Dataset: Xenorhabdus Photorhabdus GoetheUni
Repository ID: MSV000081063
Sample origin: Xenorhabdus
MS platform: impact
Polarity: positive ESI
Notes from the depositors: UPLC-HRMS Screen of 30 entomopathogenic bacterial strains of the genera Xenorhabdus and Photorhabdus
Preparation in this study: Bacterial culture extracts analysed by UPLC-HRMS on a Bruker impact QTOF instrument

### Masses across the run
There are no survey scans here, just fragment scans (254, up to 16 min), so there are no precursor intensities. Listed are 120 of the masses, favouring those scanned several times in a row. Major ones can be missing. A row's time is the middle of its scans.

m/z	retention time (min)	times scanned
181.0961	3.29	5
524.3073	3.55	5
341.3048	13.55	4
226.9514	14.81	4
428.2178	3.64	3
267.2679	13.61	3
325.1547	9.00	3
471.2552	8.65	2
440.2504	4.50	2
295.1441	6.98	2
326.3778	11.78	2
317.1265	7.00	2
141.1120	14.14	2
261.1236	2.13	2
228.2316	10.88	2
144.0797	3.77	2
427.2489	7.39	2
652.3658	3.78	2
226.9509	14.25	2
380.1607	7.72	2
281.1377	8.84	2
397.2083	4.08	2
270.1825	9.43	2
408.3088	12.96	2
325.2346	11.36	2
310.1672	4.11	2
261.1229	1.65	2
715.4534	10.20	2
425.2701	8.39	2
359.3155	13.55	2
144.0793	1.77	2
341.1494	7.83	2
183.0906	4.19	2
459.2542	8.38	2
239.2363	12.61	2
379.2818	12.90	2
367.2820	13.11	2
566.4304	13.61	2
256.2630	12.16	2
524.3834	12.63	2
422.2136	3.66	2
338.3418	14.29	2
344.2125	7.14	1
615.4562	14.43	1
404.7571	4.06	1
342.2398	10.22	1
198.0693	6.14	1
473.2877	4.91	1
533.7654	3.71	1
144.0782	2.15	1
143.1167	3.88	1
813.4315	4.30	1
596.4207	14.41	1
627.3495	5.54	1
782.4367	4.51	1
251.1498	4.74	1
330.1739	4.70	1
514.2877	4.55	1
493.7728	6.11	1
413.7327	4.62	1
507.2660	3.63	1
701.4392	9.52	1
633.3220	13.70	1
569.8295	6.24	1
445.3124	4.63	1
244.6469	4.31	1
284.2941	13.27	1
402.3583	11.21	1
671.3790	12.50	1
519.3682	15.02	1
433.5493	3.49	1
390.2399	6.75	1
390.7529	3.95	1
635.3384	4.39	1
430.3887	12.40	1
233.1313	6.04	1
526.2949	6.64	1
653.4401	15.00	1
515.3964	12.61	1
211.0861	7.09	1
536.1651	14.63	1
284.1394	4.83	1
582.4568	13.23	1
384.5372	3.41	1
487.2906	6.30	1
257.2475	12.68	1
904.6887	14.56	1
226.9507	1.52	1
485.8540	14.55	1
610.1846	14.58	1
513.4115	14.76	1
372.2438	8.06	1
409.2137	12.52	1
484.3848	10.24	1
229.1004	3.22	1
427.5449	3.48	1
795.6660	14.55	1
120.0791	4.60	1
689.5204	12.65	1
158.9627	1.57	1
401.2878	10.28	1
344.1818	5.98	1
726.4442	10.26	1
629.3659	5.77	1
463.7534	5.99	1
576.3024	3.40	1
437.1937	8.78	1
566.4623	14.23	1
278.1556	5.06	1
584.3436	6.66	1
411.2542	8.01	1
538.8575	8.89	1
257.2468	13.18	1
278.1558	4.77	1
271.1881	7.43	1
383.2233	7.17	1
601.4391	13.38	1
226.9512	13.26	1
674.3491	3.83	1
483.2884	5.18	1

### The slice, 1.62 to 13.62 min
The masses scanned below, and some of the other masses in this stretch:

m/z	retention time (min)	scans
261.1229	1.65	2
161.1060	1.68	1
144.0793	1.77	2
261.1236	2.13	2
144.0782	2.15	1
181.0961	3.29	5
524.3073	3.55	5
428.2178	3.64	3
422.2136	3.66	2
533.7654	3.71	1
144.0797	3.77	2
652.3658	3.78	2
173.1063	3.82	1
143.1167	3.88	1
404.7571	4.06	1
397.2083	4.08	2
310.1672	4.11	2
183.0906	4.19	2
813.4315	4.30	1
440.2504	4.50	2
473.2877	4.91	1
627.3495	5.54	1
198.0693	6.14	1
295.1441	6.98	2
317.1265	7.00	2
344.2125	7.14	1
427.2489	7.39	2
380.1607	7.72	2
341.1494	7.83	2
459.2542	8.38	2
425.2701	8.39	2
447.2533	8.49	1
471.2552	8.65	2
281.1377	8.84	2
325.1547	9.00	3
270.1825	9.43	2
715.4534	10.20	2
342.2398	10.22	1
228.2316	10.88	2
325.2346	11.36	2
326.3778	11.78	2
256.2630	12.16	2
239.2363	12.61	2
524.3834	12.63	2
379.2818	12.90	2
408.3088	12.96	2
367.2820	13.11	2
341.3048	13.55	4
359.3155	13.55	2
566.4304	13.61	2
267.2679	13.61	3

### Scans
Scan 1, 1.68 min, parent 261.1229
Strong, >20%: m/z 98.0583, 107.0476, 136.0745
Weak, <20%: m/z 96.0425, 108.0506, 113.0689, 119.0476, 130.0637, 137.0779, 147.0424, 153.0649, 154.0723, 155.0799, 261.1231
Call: [M+H]+, C14H16N2O3, O=C1C(Cc2ccc(O)cc2)N=C(O)C2CCCN12, cyclo(tyrosyl-prolyl) [level 2].
Annotated peaks: m/z 261.1231 C14H17N2O3+ precursor | m/z 155.0799 C7H11N2O2+ (piece *C1N=C(O)C2CCCN2C1=O) | m/z 153.0649 C7H9N2O2+ (piece *C1N=C(O)C2CCCN2C1=O) | m/z 147.0424 C9H7O2+ loss of C5H10N2O | m/z 136.0745 C8H10NO+ tyrosine immonium | m/z 119.0476 C8H7O+ loss of C6H10N2O2 | m/z 113.0689 C5H9N2O+ loss of C9H8O2 | m/z 107.0476 C7H7O+ hydroxybenzyl | m/z 98.0583 C5H8NO+ loss of C9H9NO2

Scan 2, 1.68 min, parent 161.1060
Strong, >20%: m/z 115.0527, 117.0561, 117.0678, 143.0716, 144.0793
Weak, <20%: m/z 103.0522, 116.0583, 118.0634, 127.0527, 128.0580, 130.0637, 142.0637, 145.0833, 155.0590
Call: Likely Tryptamine, NCCc1c[nH]c2ccccc12 (C10H12N2, [M+H]+). This scan alone may not settle the call. (p = 0.71).
Ranked candidates for C10H12N2 [M+H]+: Tryptamine, NCCc1c[nH]c2ccccc12 0.71 | not listed 0.29
Annotated peaks: m/z 130.0637 C9H8N+ indolylmethyl (quinolinium) | m/z 118.0634 C8H8N+ loss of C2H5N | m/z 117.0678 C9H9+ loss of CH4N2 | m/z 115.0527 C9H7+ loss of CH6N2

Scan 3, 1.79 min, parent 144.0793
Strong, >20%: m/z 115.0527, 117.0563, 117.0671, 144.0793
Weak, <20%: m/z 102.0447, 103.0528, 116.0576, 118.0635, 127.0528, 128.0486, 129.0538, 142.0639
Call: Appears at about the same time as scan 2, and the two masses fit one molecule, C10H12N2, as [M+H]+ there and [M+H-NH3]+ here. That would make the ion C10H10N+.
Annotated peaks: m/z 128.0486 C9H6N+ loss of CH4 | m/z 127.0528 C10H7+ loss of NH3 | m/z 118.0635 C8H8N+ loss of C2H2 | m/z 117.0671 C9H9+ loss of HCN | m/z 115.0527 C9H7+ loss of CH3N | m/z 103.0528 C8H7+ loss of C2H3N

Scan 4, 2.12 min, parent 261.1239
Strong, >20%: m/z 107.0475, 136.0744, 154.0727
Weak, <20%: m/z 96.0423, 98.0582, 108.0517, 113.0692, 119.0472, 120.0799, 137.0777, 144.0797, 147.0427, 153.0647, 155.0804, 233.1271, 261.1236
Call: Level 2: cyclo(tyrosyl-prolyl) | C14H16N2O3 | [M+H]+ | O=C1C(Cc2ccc(O)cc2)N=C(O)C2CCCN12.
Annotated peaks: m/z 261.1236 C14H17N2O3+ precursor | m/z 233.1271 C13H17N2O2+ loss of CO | m/z 155.0804 C7H11N2O2+ (piece *C1N=C(O)C2CCCN2C1=O) | m/z 153.0647 C7H9N2O2+ (piece *C1N=C(O)C2CCCN2C1=O) | m/z 147.0427 C9H7O2+ loss of C5H10N2O | m/z 136.0744 C8H10NO+ tyrosine immonium | m/z 119.0472 C8H7O+ loss of C6H10N2O2 | m/z 113.0692 C5H9N2O+ loss of C9H8O2 | m/z 107.0475 C7H7O+ hydroxybenzyl | m/z 98.0582 C5H8NO+ loss of C9H9NO2 | m/z 96.0423 C5H6NO+ loss of C9H11NO2

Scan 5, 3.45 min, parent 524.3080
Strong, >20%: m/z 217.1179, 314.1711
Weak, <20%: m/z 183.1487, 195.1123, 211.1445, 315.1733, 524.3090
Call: C25H42N5O7+; most likely C25H41N5O7 as [M+H]+. No structure assigned. (p = 0.99).
Ranked candidates for C25H41N5O7 [M+H]+: CCC(C)C(NC(=O)C1CCCN1)C(=O)N1CCCC1C(=O)N1CCCC1C(=O)NC(C(=O)O)C(C)O (in silico) 0.16 | CC(C)CC(NC(=O)C1CCCN1)C(=O)N1CCCC1C(=O)N1CCCC1C(=O)NC(C(=O)O)C(C)O (in silico) 0.08 | not listed 0.76
Annotated peaks: m/z 524.3090 C25H42N5O7+ precursor | m/z 211.1445 C16H19+ | m/z 195.1123 C10H15N2O2+ | m/z 183.1487 C10H19N2O+

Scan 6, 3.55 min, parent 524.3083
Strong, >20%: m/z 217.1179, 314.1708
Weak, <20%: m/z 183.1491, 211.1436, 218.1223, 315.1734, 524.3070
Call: C25H42N5O7+; most likely C25H41N5O7 as [M+H]+. No structure assigned. (p = 0.98).
Ranked candidates for C25H41N5O7 [M+H]+: CCC(C)C(NC(=O)C1CCCN1)C(=O)N1CCCC1C(=O)N1CCCC1C(=O)NC(C(=O)O)C(C)O (in silico) 0.16 | CC(C)CC(NC(=O)C1CCCN1)C(=O)N1CCCC1C(=O)N1CCCC1C(=O)NC(C(=O)O)C(C)O (in silico) 0.08 | not listed 0.76
Annotated peaks: m/z 524.3070 C25H42N5O7+ precursor | m/z 211.1436 C11H19N2O2+ | m/z 183.1491 C10H19N2O+

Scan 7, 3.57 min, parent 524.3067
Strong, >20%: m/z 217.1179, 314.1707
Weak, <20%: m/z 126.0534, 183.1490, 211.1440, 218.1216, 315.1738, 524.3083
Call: C25H42N5O7+; most likely C25H41N5O7 as [M+H]+. No structure assigned. (p = 0.98).
Ranked candidates for C25H41N5O7 [M+H]+: CCC(C)C(NC(=O)C1CCCN1)C(=O)N1CCCC1C(=O)N1CCCC1C(=O)NC(C(=O)O)C(C)O (in silico) 0.16 | CC(C)CC(NC(=O)C1CCCN1)C(=O)N1CCCC1C(=O)N1CCCC1C(=O)NC(C(=O)O)C(C)O (in silico) 0.08 | not listed 0.76
Annotated peaks: m/z 524.3083 C25H42N5O7+ precursor | m/z 183.1490 C10H19N2O+

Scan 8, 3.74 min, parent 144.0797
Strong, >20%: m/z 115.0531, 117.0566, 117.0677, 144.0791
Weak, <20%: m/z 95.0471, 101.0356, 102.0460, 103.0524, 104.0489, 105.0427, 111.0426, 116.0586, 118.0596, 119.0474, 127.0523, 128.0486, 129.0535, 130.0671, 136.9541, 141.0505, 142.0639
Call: Composition C10H10N+; not identified further. (p = 0.98).
Annotated peaks: m/z 128.0486 C9H6N+ loss of CH4 | m/z 127.0523 C10H7+ loss of NH3 | m/z 117.0677 C9H9+ loss of HCN | m/z 115.0531 C9H7+ loss of CH3N | m/z 104.0489 C7H6N+ loss of C3H4 | m/z 103.0524 C8H7+ loss of C2H3N

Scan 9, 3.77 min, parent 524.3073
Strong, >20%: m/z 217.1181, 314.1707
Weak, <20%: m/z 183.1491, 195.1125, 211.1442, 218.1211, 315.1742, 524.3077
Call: C25H42N5O7+; most likely C25H41N5O7 as [M+H]+. No structure assigned. (p = 0.99).
Ranked candidates for C25H41N5O7 [M+H]+: CCC(C)C(NC(=O)C1CCCN1)C(=O)N1CCCC1C(=O)N1CCCC1C(=O)NC(C(=O)O)C(C)O (in silico) 0.16 | CC(C)CC(NC(=O)C1CCCN1)C(=O)N1CCCC1C(=O)N1CCCC1C(=O)NC(C(=O)O)C(C)O (in silico) 0.08 | not listed 0.76
Annotated peaks: m/z 524.3077 C25H42N5O7+ precursor | m/z 183.1491 C10H19N2O+

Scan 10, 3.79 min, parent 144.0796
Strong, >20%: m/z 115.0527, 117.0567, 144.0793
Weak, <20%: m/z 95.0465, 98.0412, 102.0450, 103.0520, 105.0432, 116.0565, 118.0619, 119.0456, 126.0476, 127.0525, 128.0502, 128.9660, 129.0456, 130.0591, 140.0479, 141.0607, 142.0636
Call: Composition C10H10N+; not identified further. (p = 0.99).
Annotated peaks: m/z 127.0525 C10H7+ loss of NH3 | m/z 115.0527 C9H7+ loss of CH3N | m/z 103.0520 C8H7+ loss of C2H3N

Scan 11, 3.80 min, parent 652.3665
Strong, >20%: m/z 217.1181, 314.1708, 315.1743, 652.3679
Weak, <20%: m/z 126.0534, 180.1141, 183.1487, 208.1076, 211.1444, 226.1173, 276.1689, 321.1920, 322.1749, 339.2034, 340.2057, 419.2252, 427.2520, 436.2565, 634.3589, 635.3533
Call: C30H50N7O9+; most likely C30H49N7O9 as [M+H]+. No structure assigned. (p = 0.90).
Ranked candidates for C30H49N7O9 [M+H]+: CC(C)CC(NC(=O)C1CCCN1C(=O)C(N)CCC(N)=O)C(=O)N1CCCC1C(=O)N1CCCC1C(=O)NC(C(=O)O)C(C)O (in silico) 0.13 | not listed 0.87
Annotated peaks: m/z 652.3679 C30H50N7O9+ precursor | m/z 339.2034 C21H27N2O2+ | m/z 226.1173 C10H16N3O3+ | m/z 126.0534 C6H8NO2+

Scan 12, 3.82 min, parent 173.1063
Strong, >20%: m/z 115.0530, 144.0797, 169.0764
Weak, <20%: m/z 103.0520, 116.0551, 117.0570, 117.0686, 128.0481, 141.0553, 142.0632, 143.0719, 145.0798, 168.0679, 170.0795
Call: Composition C11H13N2+; not identified further. This scan alone may not settle the call. (p = 0.98).
Annotated peaks: m/z 115.0530 C9H7+ loss of C2H6N2 | m/z 103.0520 C8H7+ loss of C3H6N2

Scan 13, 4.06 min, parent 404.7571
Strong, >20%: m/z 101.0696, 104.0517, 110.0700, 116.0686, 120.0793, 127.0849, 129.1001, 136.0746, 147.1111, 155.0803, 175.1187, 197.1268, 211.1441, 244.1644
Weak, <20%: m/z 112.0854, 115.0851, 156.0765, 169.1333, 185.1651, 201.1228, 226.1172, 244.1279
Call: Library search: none. No formula scored well. Small ions: 116.0686 C5H10NO2+, 115.0851 C5H11N2O+, 101.0696 C4H9N2O+.

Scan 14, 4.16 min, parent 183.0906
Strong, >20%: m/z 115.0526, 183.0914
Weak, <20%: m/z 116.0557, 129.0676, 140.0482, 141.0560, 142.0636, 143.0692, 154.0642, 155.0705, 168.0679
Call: [M+H]+ of Harman (C12H10N2); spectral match. Cc1nccc2c1[nH]c1ccccc12.
Annotated peaks: m/z 183.0914 C12H11N2+ precursor | m/z 154.0642 C11H8N+ loss of CH3N | m/z 142.0636 C10H8N+ loss of C2H3N | m/z 140.0482 C10H6N+ loss of C2H5N | m/z 129.0676 C10H9+ loss of C2H2N2 | m/z 115.0526 C9H7+ loss of C3H4N2

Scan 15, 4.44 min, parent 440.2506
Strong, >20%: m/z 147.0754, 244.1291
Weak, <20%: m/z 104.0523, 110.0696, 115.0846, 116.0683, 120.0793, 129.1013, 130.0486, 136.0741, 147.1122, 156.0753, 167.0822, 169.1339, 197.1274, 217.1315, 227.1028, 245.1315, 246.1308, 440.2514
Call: C20H34N5O6+; most likely C20H33N5O6 as [M+H]+. No structure assigned. (p = 0.92).
Ranked candidates for C20H33N5O6 [M+H]+: CC(C)C(NC(=O)C1CCCN1)C(=O)N1CCCC1C(=O)NC(CCC(N)=O)C(=O)O (in silico) 0.16 | not listed 0.84
Annotated peaks: m/z 440.2514 C20H34N5O6+ precursor | m/z 197.1274 C10H17N2O2+ | m/z 169.1339 C9H17N2O+ | m/z 167.0822 C13H11+ | m/z 147.0754 C5H11N2O3+ | m/z 136.0741 C8H10NO+ | m/z 130.0486 C5H8NO3+ | m/z 129.1013 C6H13N2O+ | m/z 120.0793 C8H10N+ | m/z 110.0696 C5H8N3+

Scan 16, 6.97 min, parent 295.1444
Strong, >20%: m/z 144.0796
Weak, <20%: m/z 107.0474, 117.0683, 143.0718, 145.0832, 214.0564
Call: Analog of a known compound (Cc1cccc(C)c1C(=O)N(C=O)CCc1c[nH]c2ccccc12); mass difference -26.0157, -C2H2. Ion C18H19N2O2+, neutral C18H18N2O2. Probably C2H2 fewer; the site is not known.
Annotated peaks: m/z 117.0683 C9H9+ loss of C9H10N2O2 | m/z 107.0474 C7H7O+ loss of C11H12N2O

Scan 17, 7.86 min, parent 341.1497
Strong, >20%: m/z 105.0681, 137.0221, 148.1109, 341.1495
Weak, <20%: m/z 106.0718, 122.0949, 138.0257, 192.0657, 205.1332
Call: C19H21N2O4+; most likely C19H20N2O4 as [M+H]+. No structure assigned. (p = 0.95). Likely class: Carboxylic acids and derivatives.
Annotated peaks: m/z 341.1495 C19H21N2O4+ precursor | m/z 205.1332 C12H17N2O+ loss of C7H4O3 | m/z 148.1109 C10H14N+ loss of C9H7NO4 | m/z 137.0221 C7H5O3+ | m/z 122.0949 C8H12N+ | m/z 105.0681 C8H9+

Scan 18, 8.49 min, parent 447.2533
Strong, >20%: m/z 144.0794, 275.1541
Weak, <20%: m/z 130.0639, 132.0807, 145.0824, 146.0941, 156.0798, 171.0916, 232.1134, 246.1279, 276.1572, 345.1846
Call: Tentative composition C28H32N4Na+. This ion alone may not settle the call. (p = 0.65).
Annotated peaks: m/z 275.1541 C19H19N2+ loss of C9H13N2Na | m/z 246.1279 C18H16N+ | m/z 156.0798 C11H10N+ | m/z 130.0639 C9H8N+

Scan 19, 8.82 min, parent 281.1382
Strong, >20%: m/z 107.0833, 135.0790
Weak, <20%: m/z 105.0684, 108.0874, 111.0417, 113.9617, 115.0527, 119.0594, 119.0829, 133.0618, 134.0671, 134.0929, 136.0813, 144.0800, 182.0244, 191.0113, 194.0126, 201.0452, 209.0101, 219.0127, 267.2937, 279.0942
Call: Composition C15H21O5+; not identified further. (p = 0.99).
Ranked candidates: C=CC1=CC=C(C2OCC3OC(O)CC(O)C3O2)CC1 as [M+H]+ 0.06 | Cc1ccc(C2OC(CO)C(O)C(C(O)CO)O2)cc1C as [M+H-H2O]+ 0.04 | not listed 0.90
Annotated peaks: m/z 135.0790 C9H11O+ loss of C6H10O4 | m/z 133.0618 C9H9O+ loss of C6H12O4 | m/z 119.0829 C9H11+ loss of C6H10O5 | m/z 107.0833 C8H11+ loss of C7H10O5 | m/z 105.0684 C8H9+ loss of C7H12O5

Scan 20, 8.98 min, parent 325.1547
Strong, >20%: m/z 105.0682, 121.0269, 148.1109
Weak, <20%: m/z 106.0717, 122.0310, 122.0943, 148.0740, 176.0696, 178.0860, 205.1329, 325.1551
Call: C19H21N2O3+; most likely C19H20N2O3 as [M+H]+. No structure assigned. (p = 0.95).
Ranked candidates for C19H20N2O3 [M+H]+: CC1OC(c2ccccc2O)=NC1C(=O)NCCc1ccccc1 0.50 | not listed 0.50
Annotated peaks: m/z 325.1551 C19H21N2O3+ precursor | m/z 205.1329 C12H17N2O+ loss of C7H4O2 | m/z 176.0696 C10H10NO2+ loss of C9H11NO | m/z 148.1109 C10H14N+ loss of C9H7NO3 | m/z 148.0740 C9H10NO+ loss of C10H11NO2 | m/z 122.0943 C8H12N+ | m/z 121.0269 C7H5O2+ | m/z 105.0682 C8H9+

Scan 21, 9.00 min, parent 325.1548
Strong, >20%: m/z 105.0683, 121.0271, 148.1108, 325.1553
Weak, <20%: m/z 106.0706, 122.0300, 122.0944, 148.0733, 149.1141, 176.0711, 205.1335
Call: C19H21N2O3+; most likely C19H20N2O3 as [M+H]+. No structure assigned. (p = 0.95). Likely class: Carboxylic acids and derivatives.
Ranked candidates for C19H20N2O3 [M+H]+: CC1OC(c2ccccc2O)=NC1C(=O)NCCc1ccccc1 0.50 | not listed 0.50
Annotated peaks: m/z 325.1553 C19H21N2O3+ precursor | m/z 205.1335 C12H17N2O+ loss of C7H4O2 | m/z 148.1108 C10H14N+ loss of C9H7NO3 | m/z 148.0733 C9H10NO+ loss of C10H11NO2 | m/z 122.0944 C8H12N+ | m/z 121.0271 C7H5O2+ | m/z 105.0683 C8H9+

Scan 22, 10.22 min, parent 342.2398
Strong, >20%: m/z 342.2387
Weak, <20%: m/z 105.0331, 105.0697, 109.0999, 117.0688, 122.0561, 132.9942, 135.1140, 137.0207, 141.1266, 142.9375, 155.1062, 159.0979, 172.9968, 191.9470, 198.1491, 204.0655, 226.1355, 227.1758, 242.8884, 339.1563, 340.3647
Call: Composition C20H33NNaO2+; not identified further. This ion alone may not settle the call.

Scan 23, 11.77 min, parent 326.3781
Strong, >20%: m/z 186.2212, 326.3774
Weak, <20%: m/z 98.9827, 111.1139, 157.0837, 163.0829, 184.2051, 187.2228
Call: [M]+ of C22H48N: Didecyl-dimethylammonium, CCCCCCCCCC[N+](C)(C)CCCCCCCCCC, or an isomer much like it. (p = 0.96).
Annotated peaks: m/z 326.3774 C22H48N+ precursor | m/z 186.2212 C12H28N+ loss of C10H20 | m/z 184.2051 C12H26N+ loss of C10H22

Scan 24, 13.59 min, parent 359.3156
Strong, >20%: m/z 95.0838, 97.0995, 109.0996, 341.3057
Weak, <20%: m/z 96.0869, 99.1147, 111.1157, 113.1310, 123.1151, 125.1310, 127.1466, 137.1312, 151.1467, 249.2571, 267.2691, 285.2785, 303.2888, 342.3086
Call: [M+H]+ of MG 18:0, C21H42O4. (p = 0.90).
Annotated peaks: m/z 341.3057 C21H41O3+ loss of H2O | m/z 285.2785 C18H37O2+ loss of C3H6O2 | m/z 249.2571 C18H33+ | m/z 151.1467 C11H19+ | m/z 137.1312 C10H17+ | m/z 127.1466 C9H19+ | m/z 123.1151 C9H15+ | m/z 113.1310 C8H17+ | m/z 111.1157 C8H15+ | m/z 109.0996 C8H13+ | m/z 99.1147 C7H15+ | m/z 97.0995 C7H13+ | m/z 95.0838 C7H11+

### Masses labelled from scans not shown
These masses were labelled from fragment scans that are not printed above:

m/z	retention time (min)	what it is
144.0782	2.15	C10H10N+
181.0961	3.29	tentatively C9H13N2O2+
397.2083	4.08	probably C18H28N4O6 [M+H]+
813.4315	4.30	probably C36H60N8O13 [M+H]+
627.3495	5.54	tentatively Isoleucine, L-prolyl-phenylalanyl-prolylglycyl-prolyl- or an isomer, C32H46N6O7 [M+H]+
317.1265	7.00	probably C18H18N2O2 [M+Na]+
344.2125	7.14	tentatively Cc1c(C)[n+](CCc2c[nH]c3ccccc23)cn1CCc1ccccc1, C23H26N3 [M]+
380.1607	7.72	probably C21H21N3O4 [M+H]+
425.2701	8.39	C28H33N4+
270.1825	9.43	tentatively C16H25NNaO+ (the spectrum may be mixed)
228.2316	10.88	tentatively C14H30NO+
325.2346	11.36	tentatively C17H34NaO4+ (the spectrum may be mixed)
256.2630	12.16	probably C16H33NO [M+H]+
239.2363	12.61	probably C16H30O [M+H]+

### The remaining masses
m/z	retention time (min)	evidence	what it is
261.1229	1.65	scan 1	putatively cyclo(tyrosyl-prolyl), C14H16N2O3 [M+H]+
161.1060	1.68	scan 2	likely Tryptamine, C10H12N2 [M+H]+
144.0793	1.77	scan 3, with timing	probably [M+H-NH3]+ of the molecule that gives 161.1060 (likely Tryptamine)
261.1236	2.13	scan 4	putatively cyclo(tyrosyl-prolyl), C14H16N2O3 [M+H]+
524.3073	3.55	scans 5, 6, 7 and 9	probably C25H41N5O7 [M+H]+
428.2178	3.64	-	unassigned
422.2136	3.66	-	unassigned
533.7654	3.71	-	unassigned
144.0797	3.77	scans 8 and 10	C10H10N+
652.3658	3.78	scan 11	probably C30H49N7O9 [M+H]+
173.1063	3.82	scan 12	probably C11H13N2+
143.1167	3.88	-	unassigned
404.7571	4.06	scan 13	unassigned
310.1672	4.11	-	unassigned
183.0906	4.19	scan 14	putatively Harman, C12H10N2 [M+H]+
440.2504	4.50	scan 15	probably C20H33N5O6 [M+H]+
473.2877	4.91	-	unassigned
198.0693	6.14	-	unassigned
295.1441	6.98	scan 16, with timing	probably [M+H]+ of the molecule that gives 317.1265 (C18H18N2O2)
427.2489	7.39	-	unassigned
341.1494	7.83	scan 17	probably C19H20N2O4 [M+H]+
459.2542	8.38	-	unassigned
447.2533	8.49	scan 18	tentatively C28H32N4Na+
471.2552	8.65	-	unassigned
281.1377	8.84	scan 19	C15H21O5+
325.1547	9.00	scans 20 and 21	probably C19H20N2O3 [M+H]+
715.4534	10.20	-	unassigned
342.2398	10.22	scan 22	probably C20H33NNaO2+
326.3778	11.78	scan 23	Didecyl-dimethylammonium or an isomer, C22H48N [M]+, usually a lab contaminant
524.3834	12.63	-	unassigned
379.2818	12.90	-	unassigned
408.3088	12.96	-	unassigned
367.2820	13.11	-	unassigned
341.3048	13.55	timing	probably [M+H-H2O]+ of the molecule that gives 359.3155 (MG 18:0)
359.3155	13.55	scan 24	MG 18:0, C21H42O4 [M+H]+
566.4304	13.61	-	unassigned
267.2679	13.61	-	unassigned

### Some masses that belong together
- At 1.68 min, 2 masses probably come from one molecule, likely Tryptamine (C10H12N2): 161.1060 [M+H]+ and 144.0793 [M+H-NH3]+.
- At 7.00 min, 2 masses probably come from one molecule, C18H18N2O2: 317.1265 [M+Na]+ and 295.1441 [M+H]+.
- At 13.55 min, 2 masses probably come from one molecule, MG 18:0 (C21H42O4): 359.3155 [M+H]+ and 341.3048 [M+H-H2O]+.